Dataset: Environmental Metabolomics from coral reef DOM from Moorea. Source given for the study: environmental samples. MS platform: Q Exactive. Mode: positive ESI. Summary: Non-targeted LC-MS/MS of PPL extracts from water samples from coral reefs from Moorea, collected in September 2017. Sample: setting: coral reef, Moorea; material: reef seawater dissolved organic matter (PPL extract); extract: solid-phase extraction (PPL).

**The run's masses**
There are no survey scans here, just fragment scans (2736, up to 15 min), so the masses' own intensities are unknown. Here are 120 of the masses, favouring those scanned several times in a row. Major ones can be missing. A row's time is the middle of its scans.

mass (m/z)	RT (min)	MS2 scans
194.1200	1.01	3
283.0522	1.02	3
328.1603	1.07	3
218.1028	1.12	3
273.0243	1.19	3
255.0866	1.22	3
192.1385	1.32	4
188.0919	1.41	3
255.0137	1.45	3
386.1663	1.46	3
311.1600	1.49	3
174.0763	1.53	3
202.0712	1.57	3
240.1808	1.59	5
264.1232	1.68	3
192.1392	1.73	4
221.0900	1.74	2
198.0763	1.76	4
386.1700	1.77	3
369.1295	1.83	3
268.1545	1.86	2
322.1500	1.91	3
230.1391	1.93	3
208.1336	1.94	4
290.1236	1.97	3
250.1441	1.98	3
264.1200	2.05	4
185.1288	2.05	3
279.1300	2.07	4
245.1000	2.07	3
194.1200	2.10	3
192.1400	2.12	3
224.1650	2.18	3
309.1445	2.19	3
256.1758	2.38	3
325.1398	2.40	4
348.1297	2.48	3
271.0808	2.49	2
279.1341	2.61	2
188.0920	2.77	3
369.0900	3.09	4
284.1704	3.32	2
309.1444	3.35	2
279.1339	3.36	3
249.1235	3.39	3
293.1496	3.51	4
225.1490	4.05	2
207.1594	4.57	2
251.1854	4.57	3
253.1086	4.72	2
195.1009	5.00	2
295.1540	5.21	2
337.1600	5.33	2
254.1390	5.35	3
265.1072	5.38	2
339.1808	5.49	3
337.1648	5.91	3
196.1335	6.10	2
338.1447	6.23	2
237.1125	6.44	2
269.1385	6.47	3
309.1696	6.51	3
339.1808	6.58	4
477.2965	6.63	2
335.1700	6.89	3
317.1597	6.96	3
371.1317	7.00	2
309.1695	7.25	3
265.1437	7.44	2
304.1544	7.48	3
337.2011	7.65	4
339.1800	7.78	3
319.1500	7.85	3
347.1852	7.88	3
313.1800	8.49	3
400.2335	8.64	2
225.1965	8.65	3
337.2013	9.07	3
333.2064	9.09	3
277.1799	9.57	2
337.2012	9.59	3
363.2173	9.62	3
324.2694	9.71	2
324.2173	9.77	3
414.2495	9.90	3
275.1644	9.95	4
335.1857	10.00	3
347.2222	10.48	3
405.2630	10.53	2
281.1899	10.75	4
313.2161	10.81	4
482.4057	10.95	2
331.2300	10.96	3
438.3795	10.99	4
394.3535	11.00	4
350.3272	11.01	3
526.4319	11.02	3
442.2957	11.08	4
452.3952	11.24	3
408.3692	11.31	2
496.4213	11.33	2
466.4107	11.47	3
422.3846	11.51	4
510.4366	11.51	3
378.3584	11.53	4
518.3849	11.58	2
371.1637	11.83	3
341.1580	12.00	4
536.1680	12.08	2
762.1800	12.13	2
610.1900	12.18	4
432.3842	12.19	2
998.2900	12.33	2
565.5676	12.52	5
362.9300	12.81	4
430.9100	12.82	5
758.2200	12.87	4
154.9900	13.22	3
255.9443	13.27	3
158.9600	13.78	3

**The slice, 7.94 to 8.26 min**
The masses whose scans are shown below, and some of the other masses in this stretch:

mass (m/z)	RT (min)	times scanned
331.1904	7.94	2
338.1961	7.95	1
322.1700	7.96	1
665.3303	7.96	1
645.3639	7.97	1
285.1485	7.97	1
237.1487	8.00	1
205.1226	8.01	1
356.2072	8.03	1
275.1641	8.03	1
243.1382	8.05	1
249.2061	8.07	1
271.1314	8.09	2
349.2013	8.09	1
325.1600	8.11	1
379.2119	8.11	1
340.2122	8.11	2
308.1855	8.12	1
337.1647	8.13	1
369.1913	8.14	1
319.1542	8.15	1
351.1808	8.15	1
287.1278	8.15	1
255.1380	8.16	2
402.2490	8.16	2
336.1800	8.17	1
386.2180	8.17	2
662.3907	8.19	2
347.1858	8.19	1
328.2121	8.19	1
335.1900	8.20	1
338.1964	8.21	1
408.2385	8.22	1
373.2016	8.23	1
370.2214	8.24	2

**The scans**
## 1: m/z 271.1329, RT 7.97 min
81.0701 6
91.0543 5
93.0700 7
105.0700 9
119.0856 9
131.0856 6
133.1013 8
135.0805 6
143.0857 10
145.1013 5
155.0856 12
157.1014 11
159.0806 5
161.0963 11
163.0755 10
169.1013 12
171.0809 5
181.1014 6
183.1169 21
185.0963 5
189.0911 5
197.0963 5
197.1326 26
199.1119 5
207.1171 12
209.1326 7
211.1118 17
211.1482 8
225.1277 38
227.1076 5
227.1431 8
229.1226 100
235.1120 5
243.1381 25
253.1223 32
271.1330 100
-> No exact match. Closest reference: Psilostachyin B, C=C1C(=O)OC2C1CCC(C)=C1CCC(=O)OC12C ([M+H-H2O]+ 245.1172), shifted by +26.0157 (+C2H2). (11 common, 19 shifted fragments) That gives C17H19O3+. The link is tentative.
Fragment ions: 271.1330 C17H19O3+ (precursor); 253.1223 C17H17O2+ (H2O lost); 243.1381 C16H19O2+ (CO lost); 229.1226 C15H17O2+ (C2H2O lost); 227.1076 C15H15O2+ (C2H4O lost); 225.1277 C16H17O+ (CH2O2 lost); 211.1118 C15H15O+ (C2H4O2 lost); 207.1171 C16H15+ (CH2O2 + H2O lost); 199.1119 C14H15O+ (C3H4O2 lost); 197.1326 C15H17+ (C2H2O3 lost); 189.0911 C12H13O2+ (C5H6O lost); 185.0963 C13H13O+ (C4H6O2 lost); 183.1169 C14H15+ (C3H4O3 lost); 181.1014 C14H13+ (C3H6O3 lost); 169.1013 C13H13+ (C4H6O3 lost); 161.0963 C11H13O+ (C6H6O2 lost); 159.0806 C11H11O+ (C6H8O2 lost); 157.1014 C12H13+ (C5H6O3 lost); 155.0856 C12H11+ (C5H8O3 lost); 143.0857 C11H11+ (C6H8O3 lost); 133.1013 C10H13+ (C7H6O3 lost); 119.0856 C9H11+ (C8H8O3 lost); 105.0700 C8H9+ (C9H10O3 lost); 93.0700 C7H9+ (C10H10O3 lost); 91.0543 C7H7+ (C10H12O3 lost); 81.0701 C6H9+ (C11H10O3 lost)

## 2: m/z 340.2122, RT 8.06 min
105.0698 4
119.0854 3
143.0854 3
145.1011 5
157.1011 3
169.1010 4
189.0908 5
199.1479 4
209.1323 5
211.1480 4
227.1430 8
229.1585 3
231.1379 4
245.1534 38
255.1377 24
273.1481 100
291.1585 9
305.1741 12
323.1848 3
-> Composition C18H30NO5+; not identified further.
Fragment ions: 305.1741 C18H25O4+ (H2O + NH3 lost); 291.1585 C17H23O4+; 273.1481 C17H21O3+; 255.1377 C17H19O2+; 245.1534 C16H21O2+; 227.1430 C16H19O+; 211.1480 C16H19+; 209.1323 C16H17+; 169.1010 C13H13+; 105.0698 C8H9+

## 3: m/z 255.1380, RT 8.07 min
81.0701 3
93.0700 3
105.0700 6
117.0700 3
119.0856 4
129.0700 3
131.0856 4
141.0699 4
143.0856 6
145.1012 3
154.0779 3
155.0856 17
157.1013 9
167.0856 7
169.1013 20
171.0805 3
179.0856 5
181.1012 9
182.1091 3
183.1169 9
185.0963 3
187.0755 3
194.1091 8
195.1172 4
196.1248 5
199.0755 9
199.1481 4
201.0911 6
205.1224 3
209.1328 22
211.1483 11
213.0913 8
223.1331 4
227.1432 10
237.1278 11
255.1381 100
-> Composition C17H19O2+; not identified further.
Fragment ions: 255.1381 C17H19O2+ (precursor); 237.1278 C17H17O+ (H2O lost); 227.1432 C16H19O+ (CO lost); 213.0913 C14H13O2+ (C3H6 lost); 211.1483 C16H19+ (CO2 lost); 209.1328 C16H17+ (CH2O2 lost); 205.1224 C13H17O2+ (C4H2 lost); 201.0911 C13H13O2+ (C4H6 lost); 199.1481 C15H19+ (C2O2 lost); 199.0755 C13H11O2+ (C4H8 lost); 196.1248 C15H16+•; 195.1172 C15H15+ (C2H4O2 lost); 194.1091 C15H14+•; 187.0755 C12H11O2+ (C5H8 lost); 185.0963 C13H13O+ (C4H6O lost); 183.1169 C14H15+ (C3H4O2 lost); 182.1091 C14H14+•; 181.1012 C14H13+ (C3H6O2 lost); 179.0856 C14H11+ (C3H8O2 lost); 171.0805 C12H11O+ (C5H8O lost); 169.1013 C13H13+ (C4H6O2 lost); 167.0856 C13H11+ (C4H8O2 lost); 157.1013 C12H13+ (C5H6O2 lost); 155.0856 C12H11+ (C5H8O2 lost); 154.0779 C12H10+•; 143.0856 C11H11+ (C6H8O2 lost); 141.0699 C11H9+ (C6H10O2 lost); 129.0700 C10H9+ (C7H10O2 lost); 119.0856 C9H11+ (C8H8O2 lost); 117.0700 C9H9+ (C8H10O2 lost); 105.0700 C8H9+ (C9H10O2 lost); 93.0700 C7H9+ (C10H10O2 lost); 81.0701 C6H9+ (C11H10O2 lost)

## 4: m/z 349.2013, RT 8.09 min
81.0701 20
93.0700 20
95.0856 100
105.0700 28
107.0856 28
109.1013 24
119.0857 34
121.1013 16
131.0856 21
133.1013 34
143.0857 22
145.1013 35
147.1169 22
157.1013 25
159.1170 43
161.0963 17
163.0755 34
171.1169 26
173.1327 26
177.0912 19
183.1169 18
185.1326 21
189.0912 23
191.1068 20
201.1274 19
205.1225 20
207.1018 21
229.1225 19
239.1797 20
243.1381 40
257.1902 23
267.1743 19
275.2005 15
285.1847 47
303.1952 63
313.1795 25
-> Ion C20H29O5+, likely [M+H]+ of C20H28O5; structure open.
Fragment ions: 313.1795 C20H25O3+ (2 H2O lost); 303.1952 C19H27O3+ (CH2O2 lost); 285.1847 C19H25O2+ (CH2O2 + H2O lost); 275.2005 C18H27O2+ (C2H2O3 lost); 267.1743 C19H23O+; 257.1902 C18H25O+ (C2H4O4 lost); 243.1381 C16H19O2+ (C4H10O3 lost); 239.1797 C18H23+ (C2H6O5 lost); 229.1225 C15H17O2+ (C5H12O3 lost); 207.1018 C12H15O3+ (C8H14O2 lost); 205.1225 C13H17O2+ (C7H12O3 lost); 201.1274 C14H17O+ (C6H12O4 lost); 191.1068 C12H15O2+ (C8H14O3 lost); 189.0912 C12H13O2+ (C8H16O3 lost); 185.1326 C14H17+ (C6H12O5 lost); 183.1169 C14H15+ (C6H14O5 lost); 177.0912 C11H13O2+ (C9H16O3 lost); 173.1327 C13H17+ (C7H12O5 lost); 171.1169 C13H15+ (C7H14O5 lost); 163.0755 C10H11O2+ (C10H18O3 lost); 161.0963 C11H13O+ (C9H16O4 lost); 159.1170 C12H15+ (C8H14O5 lost); 157.1013 C12H13+ (C8H16O5 lost); 147.1169 C11H15+; 143.0857 C11H11+; 133.1013 C10H13+; 121.1013 C9H13+; 119.0857 C9H11+; 109.1013 C8H13+; 107.0856 C8H11+; 105.0700 C8H9+; 95.0856 C7H11+; 93.0700 C7H9+; 81.0701 C6H9+

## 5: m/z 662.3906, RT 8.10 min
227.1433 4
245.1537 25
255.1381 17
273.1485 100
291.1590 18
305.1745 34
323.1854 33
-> Best ion formula, uncertain: C36H56NO10+.
Fragment ions: 323.1854 C18H27O5+; 305.1745 C18H25O4+; 291.1590 C17H23O4+; 273.1485 C17H21O3+; 255.1381 C17H19O2+; 245.1537 C16H21O2+; 227.1433 C16H19O+

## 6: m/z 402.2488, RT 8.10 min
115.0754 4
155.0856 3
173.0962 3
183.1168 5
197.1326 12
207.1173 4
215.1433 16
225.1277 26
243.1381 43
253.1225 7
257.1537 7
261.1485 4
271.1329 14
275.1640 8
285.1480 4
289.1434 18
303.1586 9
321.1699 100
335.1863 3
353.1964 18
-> Ion C20H36NO7+, likely [M+NH4]+ of C20H32O7; structure open.
Fragment ions: 353.1964 C19H29O6+; 321.1699 C18H25O5+; 303.1586 C18H23O4+; 289.1434 C17H21O4+; 275.1640 C17H23O3+; 271.1329 C17H19O3+; 257.1537 C17H21O2+; 215.1433 C15H19O+; 207.1173 C16H15+; 197.1326 C15H17+; 183.1168 C14H15+

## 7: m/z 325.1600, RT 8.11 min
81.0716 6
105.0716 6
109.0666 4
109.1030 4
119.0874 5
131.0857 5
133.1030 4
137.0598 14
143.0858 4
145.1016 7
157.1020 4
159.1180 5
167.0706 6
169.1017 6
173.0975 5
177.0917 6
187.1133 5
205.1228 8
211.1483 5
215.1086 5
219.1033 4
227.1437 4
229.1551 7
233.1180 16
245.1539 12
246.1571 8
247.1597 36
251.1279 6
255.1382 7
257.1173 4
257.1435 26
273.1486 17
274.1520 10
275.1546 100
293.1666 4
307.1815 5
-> Small ions: 167.0706 C9H11O3+.

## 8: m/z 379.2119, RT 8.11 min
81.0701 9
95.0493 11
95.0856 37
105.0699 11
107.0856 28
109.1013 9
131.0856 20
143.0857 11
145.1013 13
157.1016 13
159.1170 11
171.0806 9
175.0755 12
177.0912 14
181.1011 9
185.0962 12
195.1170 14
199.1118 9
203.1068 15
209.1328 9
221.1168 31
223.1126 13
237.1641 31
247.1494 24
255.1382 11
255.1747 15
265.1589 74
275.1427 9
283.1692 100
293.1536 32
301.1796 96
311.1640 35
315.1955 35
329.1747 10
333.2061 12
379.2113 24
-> Ion C21H31O6+, likely [M+H]+ of C21H30O6; structure open.
Fragment ions: 379.2113 C21H31O6+ (precursor); 333.2061 C20H29O4+ (CH2O2 lost); 329.1747 C20H25O4+; 315.1955 C20H27O3+ (CH2O2 + H2O lost); 311.1640 C20H23O3+; 301.1796 C19H25O3+ (C2H6O3 lost); 293.1536 C20H21O2+; 283.1692 C19H23O2+; 275.1427 C20H19O+; 265.1589 C19H21O+; 255.1747 C18H23O+ (C3H8O5 lost); 247.1494 C19H19+; 237.1641 C18H21+; 221.1168 C13H17O3+ (C8H14O3 lost); 203.1068 C13H15O2+ (C8H16O4 lost); 199.1118 C14H15O+ (C7H16O5 lost); 195.1170 C15H15+; 185.0962 C13H13O+ (C8H18O5 lost); 181.1011 C14H13+; 177.0912 C11H13O2+; 175.0755 C11H11O2+; 171.0806 C12H11O+; 159.1170 C12H15+; 157.1016 C12H13+; 143.0857 C11H11+; 109.1013 C8H13+; 107.0856 C8H11+; 105.0699 C8H9+; 95.0856 C7H11+; 95.0493 C6H7O+; 81.0701 C6H9+

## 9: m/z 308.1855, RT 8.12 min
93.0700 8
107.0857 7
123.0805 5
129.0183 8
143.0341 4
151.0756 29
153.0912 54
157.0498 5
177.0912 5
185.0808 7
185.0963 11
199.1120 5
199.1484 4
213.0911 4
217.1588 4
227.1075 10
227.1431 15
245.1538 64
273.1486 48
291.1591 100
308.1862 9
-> Composition C17H26NO4+; not identified further.
Fragment ions: 308.1862 C17H26NO4+ (precursor); 291.1591 C17H23O4+ (NH3 lost); 273.1486 C17H21O3+ (H2O + NH3 lost); 245.1538 C16H21O2+ (CH5NO2 lost); 227.1431 C16H19O+; 227.1075 C15H15O2+; 199.1120 C14H15O+; 185.0808 C9H13O4+ (C8H13N lost); 177.0912 C11H13O2+ (C6H13NO2 lost); 157.0498 C7H9O4+ (C10H17N lost); 153.0912 C9H13O2+ (C8H13NO2 lost); 151.0756 C9H11O2+ (C8H15NO2 lost); 129.0183 C5H5O4+ (C12H21N lost); 123.0805 C8H11O+ (C9H15NO3 lost); 107.0857 C8H11+; 93.0700 C7H9+

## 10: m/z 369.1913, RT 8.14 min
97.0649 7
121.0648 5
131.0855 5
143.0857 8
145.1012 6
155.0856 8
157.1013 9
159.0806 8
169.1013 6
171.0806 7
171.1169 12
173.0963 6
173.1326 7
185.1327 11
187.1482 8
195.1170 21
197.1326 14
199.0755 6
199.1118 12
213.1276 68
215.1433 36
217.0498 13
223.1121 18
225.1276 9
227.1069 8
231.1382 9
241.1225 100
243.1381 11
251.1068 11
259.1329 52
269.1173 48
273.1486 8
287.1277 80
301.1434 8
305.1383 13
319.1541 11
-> Ion C19H29O7+, likely [M+H]+ of C19H28O7; structure open.
Fragment ions: 319.1541 C18H23O5+; 305.1383 C17H21O5+; 301.1434 C18H21O4+; 287.1277 C17H19O4+; 273.1486 C17H21O3+; 269.1173 C17H17O3+; 259.1329 C16H19O3+; 251.1068 C17H15O2+; 243.1381 C16H19O2+; 241.1225 C16H17O2+; 231.1382 C15H19O2+ (C4H10O5 lost); 225.1276 C16H17O+; 223.1121 C16H15O+; 215.1433 C15H19O+ (C4H10O6 lost); 199.1118 C14H15O+; 199.0755 C13H11O2+; 197.1326 C15H17+; 195.1170 C15H15+; 187.1482 C14H19+ (C5H10O7 lost); 185.1327 C14H17+ (C5H12O7 lost); 173.1326 C13H17+ (C6H12O7 lost); 173.0963 C12H13O+ (C7H16O6 lost); 171.1169 C13H15+ (C6H14O7 lost); 171.0806 C12H11O+; 169.1013 C13H13+; 159.0806 C11H11O+; 157.1013 C12H13+; 155.0856 C12H11+; 143.0857 C11H11+; 121.0648 C8H9O+; 97.0649 C6H9O+

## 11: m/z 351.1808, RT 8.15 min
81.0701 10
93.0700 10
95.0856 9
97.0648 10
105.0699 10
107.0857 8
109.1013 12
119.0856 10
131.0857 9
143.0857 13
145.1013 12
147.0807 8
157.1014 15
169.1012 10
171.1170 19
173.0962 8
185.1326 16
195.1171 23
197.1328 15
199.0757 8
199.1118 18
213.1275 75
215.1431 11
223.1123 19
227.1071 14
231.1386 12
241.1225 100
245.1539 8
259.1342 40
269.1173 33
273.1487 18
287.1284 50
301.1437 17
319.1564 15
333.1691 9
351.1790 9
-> Elutes with scan 10, and the two masses fit one molecule, C19H28O7, as [M+H]+ there and [M+H-H2O]+ here. The ion is then C19H27O6+.
Fragment ions: 351.1790 C19H27O6+ (precursor); 333.1691 C19H25O5+ (H2O lost); 301.1437 C18H21O4+; 287.1284 C17H19O4+; 273.1487 C17H21O3+ (C2H6O3 lost); 269.1173 C17H17O3+; 259.1342 C16H19O3+ (C3H8O3 lost); 245.1539 C16H21O2+ (C3H6O4 lost); 241.1225 C16H17O2+; 231.1386 C15H19O2+ (C4H8O4 lost); 223.1123 C16H15O+; 215.1431 C15H19O+ (C4H8O5 lost); 213.1275 C15H17O+ (C4H10O5 lost); 199.1118 C14H15O+ (C5H12O5 lost); 197.1328 C15H17+ (C4H10O6 lost); 185.1326 C14H17+ (C5H10O6 lost); 173.0962 C12H13O+ (C7H14O5 lost); 171.1170 C13H15+ (C6H12O6 lost); 169.1012 C13H13+ (C6H14O6 lost); 157.1014 C12H13+ (C7H14O6 lost); 147.0807 C10H11O+; 143.0857 C11H11+; 119.0856 C9H11+; 109.1013 C8H13+; 107.0857 C8H11+; 105.0699 C8H9+; 97.0648 C6H9O+; 95.0856 C7H11+; 93.0700 C7H9+; 81.0701 C6H9+

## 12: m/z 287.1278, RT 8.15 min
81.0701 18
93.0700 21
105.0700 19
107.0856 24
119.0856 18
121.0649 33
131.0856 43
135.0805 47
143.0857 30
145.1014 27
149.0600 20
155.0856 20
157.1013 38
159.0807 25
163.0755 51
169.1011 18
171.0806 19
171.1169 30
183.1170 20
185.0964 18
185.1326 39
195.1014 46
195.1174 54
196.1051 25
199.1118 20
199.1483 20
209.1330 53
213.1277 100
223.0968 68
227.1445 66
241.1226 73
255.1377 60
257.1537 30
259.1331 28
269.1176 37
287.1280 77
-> Composition C17H19O4+; not identified further.
Fragment ions: 287.1280 C17H19O4+ (precursor); 269.1176 C17H17O3+ (H2O lost); 259.1331 C16H19O3+ (CO lost); 241.1226 C16H17O2+ (CH2O2 lost); 223.0968 C12H15O4+ (C5H4 lost); 213.1277 C15H17O+ (C2H2O3 lost); 209.1330 C16H17+ (CH2O4 lost); 199.1483 C15H19+ (C2O4 lost); 199.1118 C14H15O+ (C3H4O3 lost); 195.1174 C15H15+ (C2H4O4 lost); 195.1014 C11H15O3+ (C6H4O lost); 185.1326 C14H17+ (C3H2O4 lost); 185.0964 C13H13O+ (C4H6O3 lost); 183.1170 C14H15+ (C3H4O4 lost); 171.1169 C13H15+ (C4H4O4 lost); 171.0806 C12H11O+ (C5H8O3 lost); 169.1011 C13H13+ (C4H6O4 lost); 163.0755 C10H11O2+ (C7H8O2 lost); 159.0807 C11H11O+ (C6H8O3 lost); 157.1013 C12H13+ (C5H6O4 lost); 155.0856 C12H11+ (C5H8O4 lost); 149.0600 C9H9O2+ (C8H10O2 lost); 143.0857 C11H11+ (C6H8O4 lost); 135.0805 C9H11O+ (C8H8O3 lost); 121.0649 C8H9O+ (C9H10O3 lost); 119.0856 C9H11+ (C8H8O4 lost); 107.0856 C8H11+ (C9H8O4 lost); 105.0700 C8H9+ (C9H10O4 lost); 93.0700 C7H9+ (C10H10O4 lost); 81.0701 C6H9+

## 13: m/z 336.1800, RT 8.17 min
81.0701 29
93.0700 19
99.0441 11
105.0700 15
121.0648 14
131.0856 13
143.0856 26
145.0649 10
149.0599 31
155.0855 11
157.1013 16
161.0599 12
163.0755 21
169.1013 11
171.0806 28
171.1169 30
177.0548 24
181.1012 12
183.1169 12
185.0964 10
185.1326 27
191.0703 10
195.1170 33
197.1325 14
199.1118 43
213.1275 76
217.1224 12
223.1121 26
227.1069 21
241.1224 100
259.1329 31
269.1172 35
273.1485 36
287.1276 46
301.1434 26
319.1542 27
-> Ion C18H26NO5+, likely [M+NH4]+ of C18H22O5; structure open.
Fragment ions: 319.1542 C18H23O5+ (NH3 lost); 301.1434 C18H21O4+ (H2O + NH3 lost); 287.1276 C17H19O4+; 273.1485 C17H21O3+ (CH5NO2 lost); 269.1172 C17H17O3+; 259.1329 C16H19O3+ (C2H7NO2 lost); 241.1224 C16H17O2+; 227.1069 C15H15O2+; 223.1121 C16H15O+; 217.1224 C14H17O2+ (C4H9NO3 lost); 213.1275 C15H17O+ (C3H9NO4 lost); 199.1118 C14H15O+ (C4H11NO4 lost); 197.1325 C15H17+ (C3H9NO5 lost); 195.1170 C15H15+; 191.0703 C11H11O3+ (C7H15NO2 lost); 185.1326 C14H17+ (C4H9NO5 lost); 185.0964 C13H13O+ (C5H13NO4 lost); 183.1169 C14H15+ (C4H11NO5 lost); 181.1012 C14H13+; 177.0548 C10H9O3+ (C8H17NO2 lost); 171.1169 C13H15+ (C5H11NO5 lost); 171.0806 C12H11O+ (C6H15NO4 lost); 169.1013 C13H13+ (C5H13NO5 lost); 163.0755 C10H11O2+ (C8H15NO3 lost); 161.0599 C10H9O2+ (C8H17NO3 lost); 157.1013 C12H13+ (C6H13NO5 lost); 155.0855 C12H11+ (C6H15NO5 lost); 149.0599 C9H9O2+ (C9H17NO3 lost); 145.0649 C10H9O+ (C8H17NO4 lost); 143.0856 C11H11+ (C7H15NO5 lost); 121.0648 C8H9O+; 105.0700 C8H9+; 99.0441 C5H7O2+; 93.0700 C7H9+; 81.0701 C6H9+

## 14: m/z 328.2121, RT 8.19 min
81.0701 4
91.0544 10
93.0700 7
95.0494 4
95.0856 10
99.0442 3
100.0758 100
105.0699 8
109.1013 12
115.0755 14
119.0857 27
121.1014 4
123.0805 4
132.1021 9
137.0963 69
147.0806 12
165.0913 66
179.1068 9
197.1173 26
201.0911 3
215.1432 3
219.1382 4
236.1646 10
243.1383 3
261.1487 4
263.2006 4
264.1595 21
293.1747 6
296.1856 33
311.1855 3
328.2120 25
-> Composition C17H30NO5+; not identified further.
Fragment ions: 328.2120 C17H30NO5+ (precursor); 296.1856 C16H26NO4+ (CH4O lost); 293.1747 C17H25O4+ (H2O + NH3 lost); 264.1595 C15H22NO3+; 261.1487 C16H21O3+; 236.1646 C14H22NO2+ (C3H8O3 lost); 219.1382 C14H19O2+; 197.1173 C11H17O3+ (C6H13NO2 lost); 179.1068 C11H15O2+ (C6H15NO3 lost); 165.0913 C10H13O2+ (C7H17NO3 lost); 147.0806 C10H11O+; 137.0963 C9H13O+ (C8H17NO4 lost); 132.1021 C6H14NO2+ (C11H16O3 lost); 123.0805 C8H11O+; 121.1014 C9H13+; 119.0857 C9H11+; 115.0755 C6H11O2+; 109.1013 C8H13+; 105.0699 C8H9+; 100.0758 C5H10NO+; 95.0856 C7H11+; 93.0700 C7H9+; 91.0544 C7H7+

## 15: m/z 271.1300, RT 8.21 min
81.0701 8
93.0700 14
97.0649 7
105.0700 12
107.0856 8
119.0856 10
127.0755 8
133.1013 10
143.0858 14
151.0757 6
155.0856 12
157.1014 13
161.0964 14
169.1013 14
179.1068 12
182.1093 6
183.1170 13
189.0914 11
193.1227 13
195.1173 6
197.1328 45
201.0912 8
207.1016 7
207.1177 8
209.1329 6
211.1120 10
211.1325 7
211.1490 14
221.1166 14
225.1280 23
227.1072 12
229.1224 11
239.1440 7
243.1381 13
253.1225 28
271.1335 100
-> Small ions: 157.1014 C12H13+, 151.0757 C9H11O2+, 143.0858 C11H11+, 133.1013 C10H13+, 127.0755 C7H11O2+, 119.0856 C9H11+, 107.0856 C8H11+, 105.0700 C8H9+, 97.0649 C6H9O+, 93.0700 C7H9+, 81.0701 C6H9+.

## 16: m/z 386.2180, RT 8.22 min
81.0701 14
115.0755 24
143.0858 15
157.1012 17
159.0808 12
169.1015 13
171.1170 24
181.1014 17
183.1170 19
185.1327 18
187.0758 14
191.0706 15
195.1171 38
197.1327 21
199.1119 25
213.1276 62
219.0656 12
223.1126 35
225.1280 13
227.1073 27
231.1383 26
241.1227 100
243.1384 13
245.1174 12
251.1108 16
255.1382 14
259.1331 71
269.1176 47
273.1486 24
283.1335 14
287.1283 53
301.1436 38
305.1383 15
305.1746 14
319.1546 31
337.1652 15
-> Elutes with scan 10, and together they fit one molecule, C19H28O7, as [M+H]+ there and [M+NH4]+ here. That would make the ion C19H32NO7+.
Fragment ions: 337.1652 C18H25O6+; 319.1546 C18H23O5+; 305.1746 C18H25O4+; 305.1383 C17H21O5+; 301.1436 C18H21O4+; 287.1283 C17H19O4+; 283.1335 C18H19O3+; 273.1486 C17H21O3+; 269.1176 C17H17O3+; 259.1331 C16H19O3+; 255.1382 C17H19O2+; 243.1384 C16H19O2+; 241.1227 C16H17O2+; 225.1280 C16H17O+; 223.1126 C16H15O+; 199.1119 C14H15O+; 197.1327 C15H17+; 195.1171 C15H15+; 191.0706 C11H11O3+; 187.0758 C12H11O2+; 185.1327 C14H17+; 183.1170 C14H15+; 181.1014 C14H13+; 171.1170 C13H15+; 169.1015 C13H13+; 159.0808 C11H11O+; 157.1012 C12H13+; 143.0858 C11H11+; 115.0755 C6H11O2+; 81.0701 C6H9+

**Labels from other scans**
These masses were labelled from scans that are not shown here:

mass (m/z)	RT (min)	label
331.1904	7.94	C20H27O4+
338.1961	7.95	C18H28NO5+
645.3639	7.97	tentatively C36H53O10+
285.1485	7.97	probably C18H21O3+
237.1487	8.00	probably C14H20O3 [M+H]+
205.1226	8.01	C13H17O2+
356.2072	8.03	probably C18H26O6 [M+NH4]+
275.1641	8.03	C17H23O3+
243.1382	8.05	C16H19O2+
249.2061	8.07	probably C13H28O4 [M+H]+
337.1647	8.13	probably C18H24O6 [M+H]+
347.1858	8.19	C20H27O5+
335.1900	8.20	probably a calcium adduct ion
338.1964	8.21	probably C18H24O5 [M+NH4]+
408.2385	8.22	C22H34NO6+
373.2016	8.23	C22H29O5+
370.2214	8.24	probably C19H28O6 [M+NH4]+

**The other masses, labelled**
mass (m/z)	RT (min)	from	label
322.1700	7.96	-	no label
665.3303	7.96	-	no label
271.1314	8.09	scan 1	C17H19O3+
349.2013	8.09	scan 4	probably C20H28O5 [M+H]+
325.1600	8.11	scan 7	no label
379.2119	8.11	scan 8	probably C21H30O6 [M+H]+
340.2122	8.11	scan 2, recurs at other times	C18H30NO5+ (perhaps background, or a peak's tail)
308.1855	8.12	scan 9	C17H26NO4+
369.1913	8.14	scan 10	probably C19H28O7 [M+H]+
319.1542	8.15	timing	probably [M+H]+ of the molecule that gives 336.1800 (C18H22O5)
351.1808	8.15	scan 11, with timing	probably [M+H-H2O]+ of the molecule that gives 369.1913 (C19H28O7)
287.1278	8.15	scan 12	C17H19O4+
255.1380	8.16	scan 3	C17H19O2+
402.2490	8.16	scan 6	probably C20H32O7 [M+NH4]+
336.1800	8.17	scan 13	probably C18H22O5 [M+NH4]+
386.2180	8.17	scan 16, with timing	probably [M+NH4]+ of the molecule that gives 369.1913 (C19H28O7)
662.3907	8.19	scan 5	tentatively C36H56NO10+
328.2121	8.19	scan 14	C17H30NO5+

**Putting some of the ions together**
- At 8.14 min, 3 masses probably come from one molecule, C19H28O7: 369.1913 [M+H]+, 386.2180 [M+NH4]+ and 351.1808 [M+H-H2O]+.
- At 8.17 min, 2 masses probably come from one molecule, C18H22O5: 336.1800 [M+NH4]+ and 319.1542 [M+H]+.